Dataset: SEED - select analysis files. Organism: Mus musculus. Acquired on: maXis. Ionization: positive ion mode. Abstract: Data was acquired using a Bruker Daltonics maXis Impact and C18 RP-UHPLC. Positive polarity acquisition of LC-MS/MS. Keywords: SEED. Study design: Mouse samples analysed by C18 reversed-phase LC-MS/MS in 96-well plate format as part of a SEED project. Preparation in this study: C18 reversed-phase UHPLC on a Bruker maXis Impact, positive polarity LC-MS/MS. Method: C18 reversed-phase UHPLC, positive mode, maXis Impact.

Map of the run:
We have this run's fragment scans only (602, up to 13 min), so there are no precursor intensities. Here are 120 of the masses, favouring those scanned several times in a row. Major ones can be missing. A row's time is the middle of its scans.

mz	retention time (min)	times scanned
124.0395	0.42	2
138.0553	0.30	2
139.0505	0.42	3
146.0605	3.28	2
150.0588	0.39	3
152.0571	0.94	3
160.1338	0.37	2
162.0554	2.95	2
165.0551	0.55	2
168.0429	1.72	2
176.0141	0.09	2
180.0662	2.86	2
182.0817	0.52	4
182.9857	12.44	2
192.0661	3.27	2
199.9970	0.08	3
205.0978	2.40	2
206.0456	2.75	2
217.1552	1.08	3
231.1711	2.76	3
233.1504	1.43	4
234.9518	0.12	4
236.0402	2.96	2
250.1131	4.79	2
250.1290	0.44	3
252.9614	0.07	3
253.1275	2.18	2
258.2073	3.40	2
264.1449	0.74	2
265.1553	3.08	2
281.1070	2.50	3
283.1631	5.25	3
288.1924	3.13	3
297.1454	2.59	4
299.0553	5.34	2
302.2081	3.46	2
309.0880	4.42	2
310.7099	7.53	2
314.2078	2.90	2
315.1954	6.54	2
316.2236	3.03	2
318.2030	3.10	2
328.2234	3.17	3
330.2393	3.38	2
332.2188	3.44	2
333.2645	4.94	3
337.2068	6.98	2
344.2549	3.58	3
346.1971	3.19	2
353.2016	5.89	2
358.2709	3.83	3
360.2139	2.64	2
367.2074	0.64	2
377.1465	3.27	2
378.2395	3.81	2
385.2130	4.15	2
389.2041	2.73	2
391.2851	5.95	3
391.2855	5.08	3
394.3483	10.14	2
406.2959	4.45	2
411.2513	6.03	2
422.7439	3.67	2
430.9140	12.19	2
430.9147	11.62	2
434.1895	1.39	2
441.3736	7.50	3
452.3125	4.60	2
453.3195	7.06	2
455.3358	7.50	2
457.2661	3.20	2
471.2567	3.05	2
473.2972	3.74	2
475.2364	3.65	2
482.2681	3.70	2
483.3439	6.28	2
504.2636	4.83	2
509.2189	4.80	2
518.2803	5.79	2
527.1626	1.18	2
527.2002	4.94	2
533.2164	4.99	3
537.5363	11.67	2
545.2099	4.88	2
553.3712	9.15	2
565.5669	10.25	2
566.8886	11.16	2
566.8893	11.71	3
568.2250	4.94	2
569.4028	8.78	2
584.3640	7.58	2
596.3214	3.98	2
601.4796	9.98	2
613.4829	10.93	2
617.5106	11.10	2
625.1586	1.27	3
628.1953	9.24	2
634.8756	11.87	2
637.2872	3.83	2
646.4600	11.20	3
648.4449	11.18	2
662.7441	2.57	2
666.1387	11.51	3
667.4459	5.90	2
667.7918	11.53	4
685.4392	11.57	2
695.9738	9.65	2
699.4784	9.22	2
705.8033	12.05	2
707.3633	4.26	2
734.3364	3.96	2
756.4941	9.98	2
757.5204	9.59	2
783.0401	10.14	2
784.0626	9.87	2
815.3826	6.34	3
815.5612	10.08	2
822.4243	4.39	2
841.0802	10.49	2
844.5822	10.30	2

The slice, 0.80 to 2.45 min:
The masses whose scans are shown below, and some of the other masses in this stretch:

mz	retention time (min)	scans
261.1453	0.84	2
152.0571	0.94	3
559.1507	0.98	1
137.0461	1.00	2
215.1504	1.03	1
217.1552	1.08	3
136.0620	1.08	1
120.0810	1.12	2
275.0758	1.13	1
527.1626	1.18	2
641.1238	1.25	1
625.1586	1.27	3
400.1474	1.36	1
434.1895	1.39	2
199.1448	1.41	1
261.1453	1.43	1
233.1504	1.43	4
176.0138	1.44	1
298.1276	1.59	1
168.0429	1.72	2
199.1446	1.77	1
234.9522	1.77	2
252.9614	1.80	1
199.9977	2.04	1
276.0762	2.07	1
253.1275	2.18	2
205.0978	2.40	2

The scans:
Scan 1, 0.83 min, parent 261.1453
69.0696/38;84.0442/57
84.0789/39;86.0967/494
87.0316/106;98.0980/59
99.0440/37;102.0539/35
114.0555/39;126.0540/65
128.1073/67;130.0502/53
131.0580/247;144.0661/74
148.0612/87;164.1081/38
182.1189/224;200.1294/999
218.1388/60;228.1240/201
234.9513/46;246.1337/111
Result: Ion formula probably C11H21N2O5+. Confidence 0.86.
Assigned peaks:
  84.0442: C4H6NO+
  86.0967: C5H12N+
  128.1073: C7H14NO+
  130.0502: C5H8NO3+
  144.0661: C6H10NO3+
  148.0612: C5H10NO4+
  182.1189: C10H16NO2+ (CH5NO3 lost)
  200.1294: C10H18NO3+ (CH3NO2 lost)
  218.1388: C10H20NO4+ (HNCO lost)

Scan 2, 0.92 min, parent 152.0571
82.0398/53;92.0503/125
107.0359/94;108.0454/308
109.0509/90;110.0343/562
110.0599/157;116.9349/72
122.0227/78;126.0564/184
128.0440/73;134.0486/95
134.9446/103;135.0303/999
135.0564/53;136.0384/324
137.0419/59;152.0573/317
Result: Ion formula C5H6N5O+; adduct and structure open. Confidence 1.00.
Assigned peaks:
  82.0398: C3H4N3+ (C2H2N2O lost)
  107.0359: C4H3N4+ (CH3NO lost)
  110.0343: C4H4N3O+ (CH2N2 lost)
  110.0599: C4H6N4+•
  135.0303: C5H3N4O+ (NH3 lost)
  136.0384: C5H4N4O+•
  152.0573: precursor

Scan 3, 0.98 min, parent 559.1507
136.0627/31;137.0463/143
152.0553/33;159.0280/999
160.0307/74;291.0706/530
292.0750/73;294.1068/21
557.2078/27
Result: Ion formula C20H24N8NaO10+; adduct and structure open. Confidence 0.99.
Assigned peaks:
  137.0463: C5H5N4O+
  159.0280: C5H4N4NaO+

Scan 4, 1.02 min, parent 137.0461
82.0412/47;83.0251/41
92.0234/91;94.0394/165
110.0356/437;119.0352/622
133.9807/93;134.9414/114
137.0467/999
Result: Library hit: Hypoxanthine; C5H4N4O; [M+H]+; O=c1[nH]cnc2nc[nH]c12.
Assigned peaks:
  82.0412: C3H4N3+ (C2HNO lost)
  94.0394: C4H4N3+ (HNCO lost)
  110.0356: C4H4N3O+ (HCN lost)
  119.0352: C5H3N4+ (H2O lost)
  137.0467: precursor

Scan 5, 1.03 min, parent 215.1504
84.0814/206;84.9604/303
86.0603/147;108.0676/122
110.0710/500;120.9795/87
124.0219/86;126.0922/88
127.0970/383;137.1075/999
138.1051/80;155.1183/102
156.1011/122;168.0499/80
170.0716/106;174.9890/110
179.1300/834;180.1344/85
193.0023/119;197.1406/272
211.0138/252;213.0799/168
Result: Precursor loses H2O to 197.1406, 2 H2O to 179.1300. Candidate ion formulas, none certain: C9H19N4O2+, score 0.61. Under C9H19N4O2+: fragments: 197.1406 C9H17N4O+, 179.1300 C9H15N4+, 155.1183 C8H15N2O+, 137.1075 C8H13N2+, 126.0922 C7H12NO+, 110.0710 C5H8N3+, 86.0603 C4H8NO+, 84.0814 C5H10N+.

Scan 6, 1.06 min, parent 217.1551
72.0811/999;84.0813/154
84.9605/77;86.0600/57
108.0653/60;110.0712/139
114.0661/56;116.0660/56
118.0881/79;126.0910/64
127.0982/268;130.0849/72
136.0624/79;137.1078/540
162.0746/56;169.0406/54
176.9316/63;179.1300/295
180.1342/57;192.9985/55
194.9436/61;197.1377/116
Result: C10H21N2O3+; most likely C10H20N2O3 as [M+H]+. No structure assigned. Confidence 0.93.
Assigned peaks:
  72.0811: C4H10N+
  84.0813: C5H10N+
  86.0600: C4H8NO+
  108.0653: C3H10NO3+
  126.0910: C7H12NO+ (C3H9NO2 lost)
  137.1078: C8H13N2+

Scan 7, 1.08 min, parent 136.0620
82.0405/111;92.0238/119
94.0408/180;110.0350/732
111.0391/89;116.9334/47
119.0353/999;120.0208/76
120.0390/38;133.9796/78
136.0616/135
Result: Ion formula probably C5H6N5+. Possibly formed in the source. Confidence 0.79.
Assigned peaks:
  82.0405: C3H4N3+ (C2H2N2 lost)
  92.0238: C4H2N3+ (CH4N2 lost)
  94.0408: C4H4N3+ (CH2N2 lost)
  119.0353: C5H3N4+ (NH3 lost)
  136.0616: precursor

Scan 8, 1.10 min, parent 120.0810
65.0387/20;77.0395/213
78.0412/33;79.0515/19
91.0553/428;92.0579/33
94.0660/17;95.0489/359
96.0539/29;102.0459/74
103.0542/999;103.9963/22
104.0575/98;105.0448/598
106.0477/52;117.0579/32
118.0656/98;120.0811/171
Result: Ion formula C8H10N+; adduct and structure open. Confidence 1.00.
Assigned peaks:
  77.0395: C6H5+ (C2H5N lost)
  91.0553: C7H7+ (CH3N lost)
  103.0542: C8H7+ (NH3 lost)
  120.0811: precursor

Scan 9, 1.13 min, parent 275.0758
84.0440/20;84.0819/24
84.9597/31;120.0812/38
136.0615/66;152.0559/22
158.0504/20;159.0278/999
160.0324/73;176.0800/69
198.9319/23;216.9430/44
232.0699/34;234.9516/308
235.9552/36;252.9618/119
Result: Tentatively Deoxyinosine, O=c1[nH]cnc2c1ncn2C1CC(O)C(CO)O1 or a related isomer (C10H12N4O4, [M+Na]+). Confidence 0.62.
Ranked candidates for C10H12N4O4 [M+Na]+:
  Deoxyinosine, O=c1[nH]cnc2c1ncn2C1CC(O)C(CO)O1 (0.46)
  other (0.54)
Assigned peaks:
  136.0615: C4H10NO4+
  159.0278: C5H4N4NaO+
  176.0800: C7H11N3NaO+ (C3HNO3 lost)

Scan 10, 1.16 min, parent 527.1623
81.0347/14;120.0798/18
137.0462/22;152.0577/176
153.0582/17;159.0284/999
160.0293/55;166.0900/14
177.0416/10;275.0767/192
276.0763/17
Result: Elutes with scan 9, and the two masses fit one molecule, C10H12N4O4, as [M+Na]+ there and [2M+Na]+ here. So this ion is probably C20H24N8NaO8+.
Assigned peaks:
  152.0577: C5H6N5O+

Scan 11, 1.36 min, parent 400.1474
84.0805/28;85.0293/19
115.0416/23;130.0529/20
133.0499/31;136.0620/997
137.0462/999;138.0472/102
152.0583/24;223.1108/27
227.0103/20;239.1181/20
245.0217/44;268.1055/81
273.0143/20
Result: C15H22N5O8+; most likely C15H21N5O8 as [M+H]+. No structure assigned. A better scan would help confirm this. Confidence 0.91.
Ranked candidates for C15H21N5O8 [M+H]+:
  Nc1ncnc2c1ncn2C1OC(COC2OC(CO)C(O)C2O)C(O)C1O (0.31)
  Nc1ncnc2c1ncn2C1OC(CO)C(OC2OC(CO)C(O)C2O)C1O (0.16)
  Nc1ncnc2c1ncn2C1OC(CO)C(O)C1OC1OC(CO)C(O)C1O (0.09)
  Nc1ncnc2c1ncn2C1OC(COC2OCC(O)C(O)C2O)C(O)C1O (0.04)
  OCC1OC(Nc2ncnc3c2ncn3C2OC(CO)C(O)C2O)C(O)C1O (0.03)
  other (0.37)
Assigned peaks:
  136.0620: C5H6N5+
  137.0462: C5H5N4O+
  268.1055: C10H14N5O4+

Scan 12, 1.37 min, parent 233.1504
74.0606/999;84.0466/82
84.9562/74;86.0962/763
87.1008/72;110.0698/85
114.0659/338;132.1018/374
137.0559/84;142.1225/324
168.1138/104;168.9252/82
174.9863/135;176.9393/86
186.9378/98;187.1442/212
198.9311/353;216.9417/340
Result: C10H21N2O4+; most likely C10H20N2O4 as [M+H]+. No structure assigned. Confidence 0.97.
Assigned peaks:
  74.0606: C3H8NO+
  86.0962: C5H12N+
  132.1018: C6H14NO2+
  137.0559: C3H9N2O4+ (C7H12 lost)
  142.1225: C8H16NO+ (C2H5NO3 lost)
  187.1442: C9H19N2O2+ (CH2O2 lost)

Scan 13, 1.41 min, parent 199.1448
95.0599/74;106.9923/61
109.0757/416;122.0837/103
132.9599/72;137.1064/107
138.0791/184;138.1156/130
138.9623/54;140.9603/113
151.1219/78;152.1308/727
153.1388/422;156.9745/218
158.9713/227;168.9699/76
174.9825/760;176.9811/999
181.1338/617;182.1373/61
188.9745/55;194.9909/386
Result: Ion formula probably C10H19N2O2+.

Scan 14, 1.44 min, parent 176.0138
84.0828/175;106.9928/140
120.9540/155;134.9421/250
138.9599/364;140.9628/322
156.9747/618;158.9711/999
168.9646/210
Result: Reads as inorganic or metal-containing ion. A better scan would help confirm this. Confidence 0.71.

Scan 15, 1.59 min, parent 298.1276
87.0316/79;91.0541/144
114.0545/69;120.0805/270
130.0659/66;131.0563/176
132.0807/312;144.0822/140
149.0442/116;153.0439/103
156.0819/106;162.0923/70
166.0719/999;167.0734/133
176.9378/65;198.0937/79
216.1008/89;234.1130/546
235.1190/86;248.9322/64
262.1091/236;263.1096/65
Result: Fragments with one fitting formula: 156.0819 C11H10N+, 132.0807 C9H10N+, 130.0659 C9H8N+, 120.0805 C8H10N+, 91.0541 C7H7+. Commonly read as 120.0805 (phenylalanine immonium), though other structures fit.

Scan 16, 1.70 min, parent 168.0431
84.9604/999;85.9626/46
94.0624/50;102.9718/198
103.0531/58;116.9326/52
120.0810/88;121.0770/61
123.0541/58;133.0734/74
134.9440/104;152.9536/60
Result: No confident match or formula.

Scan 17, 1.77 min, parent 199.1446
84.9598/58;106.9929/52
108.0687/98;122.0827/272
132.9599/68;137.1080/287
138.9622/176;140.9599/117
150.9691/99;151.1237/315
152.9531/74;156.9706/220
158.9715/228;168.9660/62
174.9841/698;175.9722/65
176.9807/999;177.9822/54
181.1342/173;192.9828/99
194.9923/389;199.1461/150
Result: Precursor loses H2O to 181.1342. Fragments with one fitting formula: 151.1237 C9H15N2+, 137.1080 C8H13N2+.

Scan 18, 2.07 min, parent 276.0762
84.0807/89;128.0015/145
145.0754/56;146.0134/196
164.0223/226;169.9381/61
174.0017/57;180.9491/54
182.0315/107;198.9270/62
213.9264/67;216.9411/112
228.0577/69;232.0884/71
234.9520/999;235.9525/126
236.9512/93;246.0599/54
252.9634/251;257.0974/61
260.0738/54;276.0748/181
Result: Reads as metal adduct ion. Confidence 0.71.

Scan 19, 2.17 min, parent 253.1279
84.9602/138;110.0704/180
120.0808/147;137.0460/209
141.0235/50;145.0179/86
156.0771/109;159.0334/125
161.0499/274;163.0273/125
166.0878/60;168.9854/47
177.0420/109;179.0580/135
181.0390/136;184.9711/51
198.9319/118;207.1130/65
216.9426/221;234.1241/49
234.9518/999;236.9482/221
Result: Fragments with one fitting formula: 156.0771 C6H10N3O2+, 137.0460 C5H5N4O+, 120.0808 C8H10N+.

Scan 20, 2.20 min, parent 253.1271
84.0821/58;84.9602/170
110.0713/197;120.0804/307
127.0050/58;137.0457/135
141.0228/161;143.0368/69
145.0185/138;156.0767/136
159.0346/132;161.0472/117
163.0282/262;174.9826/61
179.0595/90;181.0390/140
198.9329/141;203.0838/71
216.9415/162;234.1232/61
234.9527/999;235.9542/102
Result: Fragments with one fitting formula: 156.0767 C6H10N3O2+, 110.0713 C5H8N3+. Commonly read as 110.0713 (histidine immonium), though other structures fit.

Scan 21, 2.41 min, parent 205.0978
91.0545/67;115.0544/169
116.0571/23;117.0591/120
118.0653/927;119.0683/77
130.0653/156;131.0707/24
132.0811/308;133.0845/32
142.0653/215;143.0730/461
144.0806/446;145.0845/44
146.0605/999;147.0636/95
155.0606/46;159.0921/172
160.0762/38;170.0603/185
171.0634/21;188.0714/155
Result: [M+H]+, C11H12N2O2, NC(Cc1c[nH]c2ccccc12)C(=O)O, Tryptophan [level 2] No standard was run, so an isomer is possible.
Assigned peaks:
  91.0545: C7H7+
  115.0544: C9H7+ (C2H6N2O2 lost)
  118.0653: C8H8N+ from *c1c[nH]c2ccccc12
  130.0653: C9H8N+ indolylmethyl (quinolinium)
  132.0811: C9H10N+ from *Cc1c[nH]c2ccccc12
  142.0653: C10H8N+ (CH5NO2 lost)
  143.0730: C10H9N+•
  144.0806: C10H10N+ (CH3NO2 lost)
  146.0605: C9H8NO+ (C2H5NO lost)
  159.0921: C10H11N2+ tryptophan immonium
  170.0603: C11H8NO+ (H2O + NH3 lost)
  188.0714: C11H10NO2+ (NH3 lost)

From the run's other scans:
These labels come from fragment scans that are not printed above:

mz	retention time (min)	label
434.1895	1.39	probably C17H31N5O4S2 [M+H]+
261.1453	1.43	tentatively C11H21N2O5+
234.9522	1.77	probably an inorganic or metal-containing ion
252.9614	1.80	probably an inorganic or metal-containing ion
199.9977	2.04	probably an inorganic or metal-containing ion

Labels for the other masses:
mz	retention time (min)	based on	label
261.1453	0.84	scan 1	tentatively C11H21N2O5+
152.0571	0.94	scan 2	C5H6N5O+
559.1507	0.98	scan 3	C20H24N8NaO10+
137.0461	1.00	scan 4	putatively Hypoxanthine, C5H4N4O [M+H]+
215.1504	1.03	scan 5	not assigned
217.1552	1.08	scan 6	probably C10H20N2O3 [M+H]+
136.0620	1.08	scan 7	tentatively C5H6N5+
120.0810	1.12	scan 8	C8H10N+
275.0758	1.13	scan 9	tentatively Deoxyinosine or an isomer, C10H12N4O4 [M+Na]+
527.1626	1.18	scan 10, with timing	probably [2M+Na]+ of the molecule that gives 275.0758 (tentatively Deoxyinosine or an isomer)
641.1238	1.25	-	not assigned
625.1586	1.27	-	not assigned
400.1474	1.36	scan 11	probably C15H21N5O8 [M+H]+
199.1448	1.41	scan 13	tentatively C10H19N2O2+
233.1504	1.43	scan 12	probably C10H20N2O4 [M+H]+
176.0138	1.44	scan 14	probably an inorganic or metal-containing ion
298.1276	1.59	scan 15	not assigned
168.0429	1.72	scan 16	not assigned
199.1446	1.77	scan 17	not assigned
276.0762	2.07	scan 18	probably a metal adduct ion
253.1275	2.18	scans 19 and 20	not assigned
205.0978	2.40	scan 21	putatively Tryptophan, C11H12N2O2 [M+H]+

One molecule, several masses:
- At 1.13 min, 2 masses probably come from one molecule, tentatively Deoxyinosine or an isomer (C10H12N4O4): 275.0758 [M+Na]+ and 527.1626 [2M+Na]+.